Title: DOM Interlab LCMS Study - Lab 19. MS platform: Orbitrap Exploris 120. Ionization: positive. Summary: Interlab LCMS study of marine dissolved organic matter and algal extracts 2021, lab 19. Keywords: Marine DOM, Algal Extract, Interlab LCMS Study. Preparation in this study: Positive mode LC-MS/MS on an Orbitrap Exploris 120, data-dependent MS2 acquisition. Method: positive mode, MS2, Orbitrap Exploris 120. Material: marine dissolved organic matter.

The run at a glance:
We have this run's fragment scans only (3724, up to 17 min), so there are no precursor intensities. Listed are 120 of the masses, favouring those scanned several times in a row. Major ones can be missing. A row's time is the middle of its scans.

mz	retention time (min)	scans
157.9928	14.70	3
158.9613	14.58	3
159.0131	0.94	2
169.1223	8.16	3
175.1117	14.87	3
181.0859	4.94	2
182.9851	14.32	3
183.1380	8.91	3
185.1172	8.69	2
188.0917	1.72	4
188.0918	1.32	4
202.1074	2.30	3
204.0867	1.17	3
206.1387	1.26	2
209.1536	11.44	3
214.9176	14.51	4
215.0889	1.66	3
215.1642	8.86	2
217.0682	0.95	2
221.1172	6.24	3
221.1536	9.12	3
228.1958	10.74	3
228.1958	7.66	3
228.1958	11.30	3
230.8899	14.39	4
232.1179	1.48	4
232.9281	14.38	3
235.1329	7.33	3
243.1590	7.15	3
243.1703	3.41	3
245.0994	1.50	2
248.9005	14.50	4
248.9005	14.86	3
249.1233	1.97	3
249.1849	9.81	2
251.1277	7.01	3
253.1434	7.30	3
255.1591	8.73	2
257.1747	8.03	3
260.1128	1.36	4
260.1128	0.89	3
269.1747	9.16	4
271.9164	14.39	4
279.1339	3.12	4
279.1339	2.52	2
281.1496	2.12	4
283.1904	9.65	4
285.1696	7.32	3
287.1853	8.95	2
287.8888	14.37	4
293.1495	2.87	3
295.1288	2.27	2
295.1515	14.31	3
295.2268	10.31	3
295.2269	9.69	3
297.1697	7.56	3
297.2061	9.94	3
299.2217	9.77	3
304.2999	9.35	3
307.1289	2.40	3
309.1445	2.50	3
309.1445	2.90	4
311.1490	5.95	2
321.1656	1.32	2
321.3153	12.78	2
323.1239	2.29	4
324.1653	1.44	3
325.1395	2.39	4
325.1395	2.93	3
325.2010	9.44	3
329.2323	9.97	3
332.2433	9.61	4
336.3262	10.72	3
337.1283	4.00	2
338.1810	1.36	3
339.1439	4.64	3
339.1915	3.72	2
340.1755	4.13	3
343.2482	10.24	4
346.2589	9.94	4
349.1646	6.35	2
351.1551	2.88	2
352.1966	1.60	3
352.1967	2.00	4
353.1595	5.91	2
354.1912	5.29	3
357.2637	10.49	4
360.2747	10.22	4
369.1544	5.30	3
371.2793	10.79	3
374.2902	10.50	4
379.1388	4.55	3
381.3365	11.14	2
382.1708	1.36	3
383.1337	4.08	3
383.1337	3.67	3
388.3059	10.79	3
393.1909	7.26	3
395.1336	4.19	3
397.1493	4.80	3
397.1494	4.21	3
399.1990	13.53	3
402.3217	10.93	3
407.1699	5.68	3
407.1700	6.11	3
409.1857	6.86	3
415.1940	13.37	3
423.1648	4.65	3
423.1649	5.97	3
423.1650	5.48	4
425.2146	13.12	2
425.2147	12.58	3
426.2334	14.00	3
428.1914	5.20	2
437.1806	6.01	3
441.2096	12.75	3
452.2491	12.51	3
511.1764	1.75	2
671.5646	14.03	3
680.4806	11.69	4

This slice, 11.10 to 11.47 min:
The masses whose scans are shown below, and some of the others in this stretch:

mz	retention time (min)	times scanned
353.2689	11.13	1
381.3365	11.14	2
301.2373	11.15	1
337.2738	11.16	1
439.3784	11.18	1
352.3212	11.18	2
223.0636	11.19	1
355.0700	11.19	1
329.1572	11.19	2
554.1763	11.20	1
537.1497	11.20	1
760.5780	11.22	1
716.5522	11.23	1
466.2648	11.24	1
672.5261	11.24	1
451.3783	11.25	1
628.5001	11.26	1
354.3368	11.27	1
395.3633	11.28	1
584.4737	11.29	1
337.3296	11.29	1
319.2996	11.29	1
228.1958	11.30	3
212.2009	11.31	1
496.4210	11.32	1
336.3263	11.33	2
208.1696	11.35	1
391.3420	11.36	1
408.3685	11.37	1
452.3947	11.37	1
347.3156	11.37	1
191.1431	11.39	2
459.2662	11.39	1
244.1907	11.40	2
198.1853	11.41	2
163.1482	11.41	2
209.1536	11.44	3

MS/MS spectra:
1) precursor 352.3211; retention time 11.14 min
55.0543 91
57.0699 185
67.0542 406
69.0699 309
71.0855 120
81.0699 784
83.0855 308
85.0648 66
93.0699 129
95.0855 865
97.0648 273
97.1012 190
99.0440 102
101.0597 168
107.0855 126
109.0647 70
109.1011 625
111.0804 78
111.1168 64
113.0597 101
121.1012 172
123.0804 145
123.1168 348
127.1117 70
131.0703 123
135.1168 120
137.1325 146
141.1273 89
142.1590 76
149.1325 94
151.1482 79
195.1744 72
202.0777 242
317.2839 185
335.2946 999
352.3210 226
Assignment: C22H42NO2+; most likely C22H38O2 as [M+NH4]+. No structure assigned. Likely class: Fatty Acyls.
Peaks:
- 55.0543 C4H7+
- 57.0699 C4H9+
- 67.0542 C5H7+
- 69.0699 C5H9+
- 71.0855 C5H11+
- 81.0699 C6H9+
- 83.0855 C6H11+
- 85.0648 C5H9O+
- 93.0699 C7H9+
- 95.0855 C7H11+
- 97.0648 C6H9O+
- 97.1012 C7H13+
- 99.0440 C5H7O2+
- 101.0597 C5H9O2+
- 107.0855 C8H11+
- 109.0647 C7H9O+
- 109.1011 C8H13+
- 111.0804 C7H11O+
- 111.1168 C8H15+
- 113.0597 C6H9O2+
- 123.1168 C9H15+
- 127.1117 C8H15O+
- 135.1168 C10H15+
- 137.1325 C10H17+
- 141.1273 C9H17O+
- 149.1325 C11H17+
- 151.1482 C11H19+
- 195.1744 C13H23O+
- 317.2839 C22H37O+
- 335.2946 C22H39O2+
- 352.3210 C22H42NO2+ (precursor)

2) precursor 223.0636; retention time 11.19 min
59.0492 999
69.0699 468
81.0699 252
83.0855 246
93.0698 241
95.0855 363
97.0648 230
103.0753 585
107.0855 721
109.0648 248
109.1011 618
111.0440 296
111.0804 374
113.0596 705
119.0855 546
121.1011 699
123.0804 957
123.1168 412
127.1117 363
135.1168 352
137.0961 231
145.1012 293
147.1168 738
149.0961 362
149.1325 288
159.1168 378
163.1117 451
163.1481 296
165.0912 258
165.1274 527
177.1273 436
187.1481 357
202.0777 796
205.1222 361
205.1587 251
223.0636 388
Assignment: Low-mass fragments fit 127.1117 C8H15O+, 119.0855 C9H11+, 113.0596 C6H9O2+, 111.0804 C7H11O+, 109.0648 C7H9O+, 107.0855 C8H11+, 103.0753 C5H11O2+, 97.0648 C6H9O+, 95.0855 C7H11+, 93.0698 C7H9+, 83.0855 C6H11+, 81.0699 C6H9+, 69.0699 C5H9+, 59.0492 C3H7O+. No formula scored well. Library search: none.

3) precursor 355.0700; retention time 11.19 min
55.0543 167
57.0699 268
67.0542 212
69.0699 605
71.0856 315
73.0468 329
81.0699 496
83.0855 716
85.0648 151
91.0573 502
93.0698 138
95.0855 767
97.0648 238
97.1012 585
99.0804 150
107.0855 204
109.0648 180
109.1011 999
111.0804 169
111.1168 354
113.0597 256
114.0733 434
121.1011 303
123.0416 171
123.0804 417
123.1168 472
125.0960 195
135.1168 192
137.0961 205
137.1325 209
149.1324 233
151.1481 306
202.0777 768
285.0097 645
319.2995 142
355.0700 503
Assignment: Low-mass fragments fit 151.1481 C11H19+, 149.1324 C11H17+, 137.1325 C10H17+, 135.1168 C10H15+, 125.0960 C8H13O+, 123.1168 C9H15+, 113.0597 C6H9O2+, 111.1168 C8H15+, 111.0804 C7H11O+, 109.1011 C8H13+, 109.0648 C7H9O+, 107.0855 C8H11+, 99.0804 C6H11O+, 97.1012 C7H13+, 97.0648 C6H9O+, 95.0855 C7H11+, 93.0698 C7H9+, 85.0648 C5H9O+, 83.0855 C6H11+, 81.0699 C6H9+, 71.0856 C5H11+, 69.0699 C5H9+, 67.0542 C5H7+, 57.0699 C4H9+, 55.0543 C4H7+. No formula scored well. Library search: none.

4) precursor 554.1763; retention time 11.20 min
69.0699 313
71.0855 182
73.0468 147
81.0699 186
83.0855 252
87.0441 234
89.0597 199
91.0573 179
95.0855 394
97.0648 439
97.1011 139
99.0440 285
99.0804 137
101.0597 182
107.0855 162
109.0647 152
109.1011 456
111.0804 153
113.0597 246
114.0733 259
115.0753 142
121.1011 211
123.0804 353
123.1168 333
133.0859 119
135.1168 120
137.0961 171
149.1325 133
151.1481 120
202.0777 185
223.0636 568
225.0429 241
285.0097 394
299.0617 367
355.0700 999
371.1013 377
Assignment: Low-mass fragments fit 151.1481 C11H19+, 149.1325 C11H17+, 135.1168 C10H15+, 133.0859 C6H13O3+, 123.1168 C9H15+, 115.0753 C6H11O2+, 113.0597 C6H9O2+, 111.0804 C7H11O+, 109.1011 C8H13+, 109.0647 C7H9O+, 107.0855 C8H11+, 101.0597 C5H9O2+, 99.0804 C6H11O+, 99.0440 C5H7O2+, 97.1011 C7H13+, 97.0648 C6H9O+, 95.0855 C7H11+, 89.0597 C4H9O2+, 87.0441 C4H7O2+, 83.0855 C6H11+, 81.0699 C6H9+, 71.0855 C5H11+, 69.0699 C5H9+. Possible markers: 89.0597 (polyethylene glycol unit). No formula scored well. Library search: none.

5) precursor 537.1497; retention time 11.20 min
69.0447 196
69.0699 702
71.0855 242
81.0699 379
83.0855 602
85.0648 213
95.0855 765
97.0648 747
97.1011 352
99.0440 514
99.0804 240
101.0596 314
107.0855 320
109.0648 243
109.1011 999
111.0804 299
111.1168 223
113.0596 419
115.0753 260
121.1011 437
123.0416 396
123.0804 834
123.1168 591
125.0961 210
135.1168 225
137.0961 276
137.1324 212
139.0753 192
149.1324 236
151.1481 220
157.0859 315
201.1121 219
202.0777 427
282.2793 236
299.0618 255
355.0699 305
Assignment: Low-mass fragments fit 157.0859 C8H13O3+, 151.1481 C11H19+, 149.1324 C11H17+, 139.0753 C8H11O2+, 137.1324 C10H17+, 135.1168 C10H15+, 125.0961 C8H13O+, 123.1168 C9H15+, 115.0753 C6H11O2+, 113.0596 C6H9O2+, 111.1168 C8H15+, 111.0804 C7H11O+, 109.1011 C8H13+, 109.0648 C7H9O+, 107.0855 C8H11+, 101.0596 C5H9O2+, 99.0804 C6H11O+, 99.0440 C5H7O2+, 97.1011 C7H13+, 97.0648 C6H9O+, 95.0855 C7H11+, 85.0648 C5H9O+, 83.0855 C6H11+, 81.0699 C6H9+, 71.0855 C5H11+, 69.0699 C5H9+, 69.0447 C3H5N2+. No formula scored well. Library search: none.

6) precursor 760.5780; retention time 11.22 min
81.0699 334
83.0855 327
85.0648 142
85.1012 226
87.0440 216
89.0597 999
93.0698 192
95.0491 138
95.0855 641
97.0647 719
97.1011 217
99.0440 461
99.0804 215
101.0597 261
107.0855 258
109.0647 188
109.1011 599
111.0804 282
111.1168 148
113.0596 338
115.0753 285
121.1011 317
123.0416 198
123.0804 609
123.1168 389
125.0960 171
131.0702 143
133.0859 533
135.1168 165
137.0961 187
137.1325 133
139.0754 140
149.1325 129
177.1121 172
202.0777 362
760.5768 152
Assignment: Best ion formula, uncertain: C38H82NO13+. The call may need more than this one scan.
Possible structures for C38H78O13 [M+NH4]+ (probability):
- CCCCCCCCCCCCCCOCCOCCOCCOCCOCCOCCOCCOCCOCCOCCOCCOCCO: 0.31
- something else: 0.69
Peaks:
- 81.0699 C6H9+
- 83.0855 C6H11+
- 85.0648 C5H9O+
- 85.1012 C6H13+
- 87.0440 C4H7O2+
- 89.0597 C4H9O2+
- 93.0698 C7H9+
- 95.0491 C6H7O+
- 95.0855 C7H11+
- 97.0647 C6H9O+
- 97.1011 C7H13+
- 99.0440 C5H7O2+
- 99.0804 C6H11O+
- 101.0597 C5H9O2+
- 107.0855 C8H11+
- 109.0647 C7H9O+
- 109.1011 C8H13+
- 111.0804 C7H11O+
- 111.1168 C8H15+
- 113.0596 C6H9O2+
- 115.0753 C6H11O2+
- 123.1168 C9H15+
- 125.0960 C8H13O+
- 131.0702 C6H11O3+
- 133.0859 C6H13O3+
- 135.1168 C10H15+
- 137.1325 C10H17+
- 139.0754 C8H11O2+
- 149.1325 C11H17+
- 177.1121 C8H17O4+
- 760.5768 C38H82NO13+ (precursor)

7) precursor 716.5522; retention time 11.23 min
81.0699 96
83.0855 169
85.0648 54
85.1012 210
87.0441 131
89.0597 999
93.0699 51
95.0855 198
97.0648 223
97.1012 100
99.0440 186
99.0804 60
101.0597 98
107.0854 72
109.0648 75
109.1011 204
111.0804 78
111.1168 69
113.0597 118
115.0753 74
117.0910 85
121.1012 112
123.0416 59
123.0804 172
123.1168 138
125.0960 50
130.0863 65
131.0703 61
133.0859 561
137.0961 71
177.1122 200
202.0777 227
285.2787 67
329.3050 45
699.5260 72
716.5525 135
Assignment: C36H78NO12+; most likely C36H74O12 as [M+NH4]+. No structure assigned.
Possible structures for C36H74O12 [M+NH4]+ (probability):
- CCCCCCCCCCCCCCOCCOCCOCCOCCOCCOCCOCCOCCOCCOCCOCCO: 0.33
- CCCCCCCCOCCOCCOCCOCCOCCOCCOCCOCCOCCOCCOCCOCCCCCC: 0.11
- something else: 0.56
Peaks:
- 81.0699 C6H9+
- 83.0855 C6H11+
- 85.0648 C5H9O+
- 85.1012 C6H13+
- 87.0441 C4H7O2+
- 89.0597 C4H9O2+
- 93.0699 C7H9+
- 95.0855 C7H11+
- 97.0648 C6H9O+
- 97.1012 C7H13+
- 99.0440 C5H7O2+
- 99.0804 C6H11O+
- 101.0597 C5H9O2+
- 107.0854 C8H11+
- 109.0648 C7H9O+
- 109.1011 C8H13+
- 111.0804 C7H11O+
- 111.1168 C8H15+
- 113.0597 C6H9O2+
- 115.0753 C6H11O2+
- 117.0910 C6H13O2+
- 123.1168 C9H15+
- 125.0960 C8H13O+
- 131.0703 C6H11O3+
- 133.0859 C6H13O3+
- 177.1122 C8H17O4+
- 285.2787 C18H37O2+
- 329.3050 C20H41O3+
- 699.5260 C36H75O12+
- 716.5525 C36H78NO12+ (precursor)

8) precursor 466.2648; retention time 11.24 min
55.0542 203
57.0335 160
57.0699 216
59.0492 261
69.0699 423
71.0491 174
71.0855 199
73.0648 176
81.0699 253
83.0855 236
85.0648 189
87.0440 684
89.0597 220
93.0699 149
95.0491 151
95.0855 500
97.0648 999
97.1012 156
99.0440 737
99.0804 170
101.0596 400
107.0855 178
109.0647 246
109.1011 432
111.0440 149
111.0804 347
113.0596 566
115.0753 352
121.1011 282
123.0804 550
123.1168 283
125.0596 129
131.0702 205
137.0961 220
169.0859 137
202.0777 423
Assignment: C21H40NO10+; most likely C21H36O10 as [M+NH4]+. No structure assigned.
Peaks:
- 55.0542 C4H7+
- 57.0335 C3H5O+
- 57.0699 C4H9+
- 59.0492 C3H7O+
- 69.0699 C5H9+
- 71.0491 C4H7O+
- 71.0855 C5H11+
- 73.0648 C4H9O+
- 81.0699 C6H9+
- 83.0855 C6H11+
- 85.0648 C5H9O+
- 87.0440 C4H7O2+
- 89.0597 C4H9O2+
- 93.0699 C7H9+
- 95.0491 C6H7O+
- 95.0855 C7H11+
- 97.0648 C6H9O+
- 97.1012 C7H13+
- 99.0440 C5H7O2+
- 99.0804 C6H11O+
- 101.0596 C5H9O2+
- 107.0855 C8H11+
- 109.0647 C7H9O+
- 109.1011 C8H13+
- 111.0440 C6H7O2+
- 111.0804 C7H11O+
- 113.0596 C6H9O2+
- 115.0753 C6H11O2+
- 123.1168 C9H15+
- 125.0596 C7H9O2+
- 131.0702 C6H11O3+
- 169.0859 C9H13O3+

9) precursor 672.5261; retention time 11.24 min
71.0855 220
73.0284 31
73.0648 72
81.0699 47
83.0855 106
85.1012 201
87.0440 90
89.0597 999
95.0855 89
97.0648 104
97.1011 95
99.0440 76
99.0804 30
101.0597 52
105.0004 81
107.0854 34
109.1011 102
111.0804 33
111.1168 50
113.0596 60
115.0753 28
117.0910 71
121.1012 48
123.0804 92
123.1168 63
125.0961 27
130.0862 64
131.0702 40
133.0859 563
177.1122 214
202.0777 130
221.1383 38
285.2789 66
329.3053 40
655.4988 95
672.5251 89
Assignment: C34H74NO11+; most likely C34H70O11 as [M+NH4]+. No structure assigned. Likely class: Organooxygen compounds.
Possible structures for C34H70O11 [M+NH4]+ (probability):
- CCCCCCCCCCCCCCOCCOCCOCCOCCOCCOCCOCCOCCOCCOCCO: 0.39
- CCCCCCCCOCCOCCOCCOCCOCCOCCOCCOCCOCCOCCOCCCCCC: 0.11
- CCCCCCCOCCOCCOCCOCCOCCOCCOCCOCCOCCOCCOCCCCCCC: 0.04
- something else: 0.46
Peaks:
- 71.0855 C5H11+
- 73.0648 C4H9O+
- 81.0699 C6H9+
- 83.0855 C6H11+
- 85.1012 C6H13+
- 87.0440 C4H7O2+
- 89.0597 C4H9O2+
- 95.0855 C7H11+
- 97.0648 C6H9O+
- 97.1011 C7H13+
- 99.0440 C5H7O2+
- 101.0597 C5H9O2+
- 109.1011 C8H13+
- 111.1168 C8H15+
- 113.0596 C6H9O2+
- 117.0910 C6H13O2+
- 123.1168 C9H15+
- 133.0859 C6H13O3+
- 177.1122 C8H17O4+
- 285.2789 C18H37O2+
- 329.3053 C20H41O3+
- 655.4988 C34H71O11+
- 672.5251 C34H74NO11+ (precursor)

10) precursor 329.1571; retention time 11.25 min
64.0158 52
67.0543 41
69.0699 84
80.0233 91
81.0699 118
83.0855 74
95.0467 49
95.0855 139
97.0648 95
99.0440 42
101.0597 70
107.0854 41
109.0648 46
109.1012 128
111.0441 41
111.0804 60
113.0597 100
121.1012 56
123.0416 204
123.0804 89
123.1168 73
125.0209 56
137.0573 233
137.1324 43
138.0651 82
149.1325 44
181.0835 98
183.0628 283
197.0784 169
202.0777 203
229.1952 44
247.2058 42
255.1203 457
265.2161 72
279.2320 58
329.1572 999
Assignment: C14H26NaO7+; most likely C14H26O7 as [M+Na]+. No structure assigned.
Peaks:
- 67.0543 C5H7+
- 69.0699 C5H9+
- 81.0699 C6H9+
- 83.0855 C6H11+
- 95.0467 C4H8NaO+
- 95.0855 C7H11+
- 97.0648 C6H9O+
- 99.0440 C5H7O2+
- 101.0597 C5H9O2+
- 107.0854 C8H11+
- 109.0648 C7H9O+
- 109.1012 C8H13+
- 111.0441 C6H7O2+
- 111.0804 C7H11O+
- 113.0597 C6H9O2+
- 123.0416 C5H8NaO2+
- 123.1168 C9H15+
- 125.0209 C4H6NaO3+
- 137.0573 C6H10NaO2+
- 137.1324 C10H17+
- 149.1325 C11H17+
- 181.0835 C8H14NaO3+
- 183.0628 C7H12NaO4+
- 197.0784 C8H14NaO4+
- 255.1203 C11H20NaO5+
- 329.1572 C14H26NaO7+ (precursor)

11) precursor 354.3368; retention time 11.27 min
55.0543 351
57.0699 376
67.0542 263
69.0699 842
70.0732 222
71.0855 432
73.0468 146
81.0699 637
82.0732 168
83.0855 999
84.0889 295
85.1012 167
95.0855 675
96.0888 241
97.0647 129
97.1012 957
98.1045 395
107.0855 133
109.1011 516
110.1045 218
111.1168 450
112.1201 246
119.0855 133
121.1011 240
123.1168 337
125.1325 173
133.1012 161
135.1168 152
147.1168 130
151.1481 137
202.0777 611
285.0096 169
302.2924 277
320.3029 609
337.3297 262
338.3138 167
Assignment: Best ion formula, uncertain: C22H44NO2+.
Peaks:
- 55.0543 C4H7+
- 57.0699 C4H9+
- 67.0542 C5H7+
- 69.0699 C5H9+
- 71.0855 C5H11+
- 81.0699 C6H9+
- 83.0855 C6H11+
- 85.1012 C6H13+
- 95.0855 C7H11+
- 97.0647 C6H9O+
- 97.1012 C7H13+
- 107.0855 C8H11+
- 109.1011 C8H13+
- 111.1168 C8H15+
- 119.0855 C9H11+
- 123.1168 C9H15+
- 125.1325 C9H17+
- 133.1012 C10H13+
- 135.1168 C10H15+
- 147.1168 C11H15+
- 151.1481 C11H19+

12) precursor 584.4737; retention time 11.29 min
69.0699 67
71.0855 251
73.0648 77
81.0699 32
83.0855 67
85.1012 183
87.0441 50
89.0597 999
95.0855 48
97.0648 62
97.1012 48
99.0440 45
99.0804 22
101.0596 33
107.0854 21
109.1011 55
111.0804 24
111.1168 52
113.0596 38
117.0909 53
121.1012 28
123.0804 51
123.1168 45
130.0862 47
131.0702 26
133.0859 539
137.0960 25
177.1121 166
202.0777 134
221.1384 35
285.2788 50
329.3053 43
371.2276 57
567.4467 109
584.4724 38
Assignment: [M+NH4]+ of C30H62O9; a weak lead is CCCCCCCCCCCCCCOCCOCCOCCOCCOCCOCCOCCOCCO or something close to it. Likely class: Organooxygen compounds.
Peaks:
- 69.0699 C5H9+
- 71.0855 C5H11+
- 73.0648 C4H9O+
- 83.0855 C6H11+
- 85.1012 C6H13+
- 87.0441 C4H7O2+
- 89.0597 C4H9O2+
- 95.0855 C7H11+
- 97.0648 C6H9O+
- 97.1012 C7H13+
- 99.0440 C5H7O2+
- 109.1011 C8H13+
- 111.1168 C8H15+
- 117.0909 C6H13O2+
- 123.1168 C9H15+
- 133.0859 C6H13O3+
- 177.1121 C8H17O4+
- 285.2788 C18H37O2+
- 371.2276 C16H35O9+
- 567.4467 C30H63O9+
- 584.4724 C30H66NO9+ (precursor)

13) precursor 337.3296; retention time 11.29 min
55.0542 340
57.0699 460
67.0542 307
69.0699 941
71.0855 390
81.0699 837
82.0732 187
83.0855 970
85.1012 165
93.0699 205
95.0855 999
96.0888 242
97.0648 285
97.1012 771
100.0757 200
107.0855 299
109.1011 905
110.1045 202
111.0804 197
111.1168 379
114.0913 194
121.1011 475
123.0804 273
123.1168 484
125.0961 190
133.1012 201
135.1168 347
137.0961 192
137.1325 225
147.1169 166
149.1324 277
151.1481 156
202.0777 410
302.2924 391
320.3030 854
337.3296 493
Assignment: Mass differences fit NH3 to 320.3030, H2O + NH3 to 302.2924. Low-mass fragments fit 137.1325 C10H17+, 135.1168 C10H15+, 133.1012 C10H13+, 125.0961 C8H13O+, 123.1168 C9H15+, 114.0913 C6H12NO+, 111.1168 C8H15+, 111.0804 C7H11O+, 109.1011 C8H13+, 107.0855 C8H11+, 100.0757 C5H10NO+, 97.1012 C7H13+, 97.0648 C6H9O+, 95.0855 C7H11+, 93.0699 C7H9+, 85.1012 C6H13+, 83.0855 C6H11+, 81.0699 C6H9+, 71.0855 C5H11+, 69.0699 C5H9+, 67.0542 C5H7+, 57.0699 C4H9+, 55.0542 C4H7+. No formula scored well. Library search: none.

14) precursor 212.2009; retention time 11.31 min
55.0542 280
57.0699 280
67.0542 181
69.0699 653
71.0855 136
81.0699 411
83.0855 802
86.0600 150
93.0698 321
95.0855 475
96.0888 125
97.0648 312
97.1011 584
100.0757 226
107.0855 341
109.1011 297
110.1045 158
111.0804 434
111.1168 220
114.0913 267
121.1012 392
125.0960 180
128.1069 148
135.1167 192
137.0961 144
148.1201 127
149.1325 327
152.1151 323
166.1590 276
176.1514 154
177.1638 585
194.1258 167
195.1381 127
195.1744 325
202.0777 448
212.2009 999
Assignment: Tentatively the lipid FA 13:1 amide (C13H25NO, [M+H]+).
Peaks:
- 55.0542 C4H7+
- 57.0699 C4H9+
- 67.0542 C5H7+
- 69.0699 C5H9+
- 71.0855 C5H11+
- 81.0699 C6H9+
- 83.0855 C6H11+
- 86.0600 C4H8NO+
- 93.0698 C7H9+
- 95.0855 C7H11+
- 97.0648 C6H9O+
- 97.1011 C7H13+
- 100.0757 C5H10NO+
- 107.0855 C8H11+
- 109.1011 C8H13+
- 111.0804 C7H11O+
- 111.1168 C8H15+
- 114.0913 C6H12NO+
- 125.0960 C8H13O+
- 128.1069 C7H14NO+
- 135.1167 C10H15+
- 149.1325 C11H17+
- 166.1590 C11H20N+
- 177.1638 C13H21+
- 195.1744 C13H23O+
- 212.2009 C13H26NO+ (precursor)

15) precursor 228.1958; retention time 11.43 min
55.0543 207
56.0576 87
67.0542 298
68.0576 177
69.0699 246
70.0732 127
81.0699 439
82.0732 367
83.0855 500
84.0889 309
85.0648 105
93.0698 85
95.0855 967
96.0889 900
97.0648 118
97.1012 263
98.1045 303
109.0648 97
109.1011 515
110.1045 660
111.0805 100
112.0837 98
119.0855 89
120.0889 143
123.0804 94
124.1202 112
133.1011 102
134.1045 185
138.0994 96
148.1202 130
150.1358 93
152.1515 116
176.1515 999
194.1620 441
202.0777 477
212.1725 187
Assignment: Best ion formula, uncertain: C13H26NO2+. Some main peaks are unassigned, so the spectrum may be mixed.

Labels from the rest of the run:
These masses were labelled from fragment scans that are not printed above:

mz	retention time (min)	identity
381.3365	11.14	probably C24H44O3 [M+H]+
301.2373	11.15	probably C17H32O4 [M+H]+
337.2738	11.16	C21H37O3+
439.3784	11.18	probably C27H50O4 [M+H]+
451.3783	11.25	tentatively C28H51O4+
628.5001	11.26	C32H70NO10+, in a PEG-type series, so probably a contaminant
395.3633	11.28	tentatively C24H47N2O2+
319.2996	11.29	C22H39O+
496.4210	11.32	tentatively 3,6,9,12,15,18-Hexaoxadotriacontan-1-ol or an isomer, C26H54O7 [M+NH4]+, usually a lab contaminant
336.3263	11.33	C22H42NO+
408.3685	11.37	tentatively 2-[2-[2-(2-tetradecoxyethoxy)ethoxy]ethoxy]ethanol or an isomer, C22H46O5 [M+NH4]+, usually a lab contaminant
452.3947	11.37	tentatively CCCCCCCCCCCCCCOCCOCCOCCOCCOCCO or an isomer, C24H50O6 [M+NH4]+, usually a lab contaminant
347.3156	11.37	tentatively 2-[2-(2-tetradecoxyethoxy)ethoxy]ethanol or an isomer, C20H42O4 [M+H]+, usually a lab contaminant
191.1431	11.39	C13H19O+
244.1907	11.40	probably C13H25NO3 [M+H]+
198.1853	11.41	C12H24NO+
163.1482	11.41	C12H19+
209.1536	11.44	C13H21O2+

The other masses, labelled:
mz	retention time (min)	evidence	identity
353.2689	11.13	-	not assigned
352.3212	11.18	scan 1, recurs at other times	probably C22H38O2 [M+NH4]+ (perhaps background, or a peak's tail)
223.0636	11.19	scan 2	not assigned
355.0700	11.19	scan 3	not assigned
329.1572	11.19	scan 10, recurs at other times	probably C14H26O7 [M+Na]+ (perhaps background, or a peak's tail)
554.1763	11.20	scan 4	not assigned
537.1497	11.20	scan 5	not assigned
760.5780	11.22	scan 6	tentatively C38H82NO13+, in a PEG-type series, so probably a contaminant
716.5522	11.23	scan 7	probably C36H74O12 [M+NH4]+, in a PEG-type series, so probably a contaminant
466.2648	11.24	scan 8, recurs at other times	probably C21H36O10 [M+NH4]+ (perhaps background, or a peak's tail)
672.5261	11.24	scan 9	probably C34H70O11 [M+NH4]+, in a PEG-type series, so probably a contaminant
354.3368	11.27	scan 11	tentatively C22H44NO2+
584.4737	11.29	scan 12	tentatively CCCCCCCCCCCCCCOCCOCCOCCOCCOCCOCCOCCOCCO or an isomer, C30H62O9 [M+NH4]+, usually a lab contaminant
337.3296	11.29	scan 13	not assigned
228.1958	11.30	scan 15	tentatively C13H26NO2+ (the spectrum may be mixed)
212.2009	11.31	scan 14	tentatively FA 13:1 amide, C13H25NO [M+H]+, usually a lab contaminant
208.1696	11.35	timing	probably [M+H-2H2O]+ of the molecule that gives 244.1907 (C13H25NO3)
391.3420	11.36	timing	probably [M+H]+ of the molecule that gives 408.3685 (C22H46O5), usually a lab contaminant
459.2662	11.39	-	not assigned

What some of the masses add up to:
- At 11.37 min, 2 masses probably come from one molecule, tentatively 2-[2-[2-(2-tetradecoxyethoxy)ethoxy]ethoxy]ethanol or an isomer (C22H46O5), usually a lab contaminant: 408.3685 [M+NH4]+ and 391.3420 [M+H]+.
- At 11.40 min, 2 masses probably come from one molecule, C13H25NO3: 244.1907 [M+H]+ and 208.1696 [M+H-2H2O]+.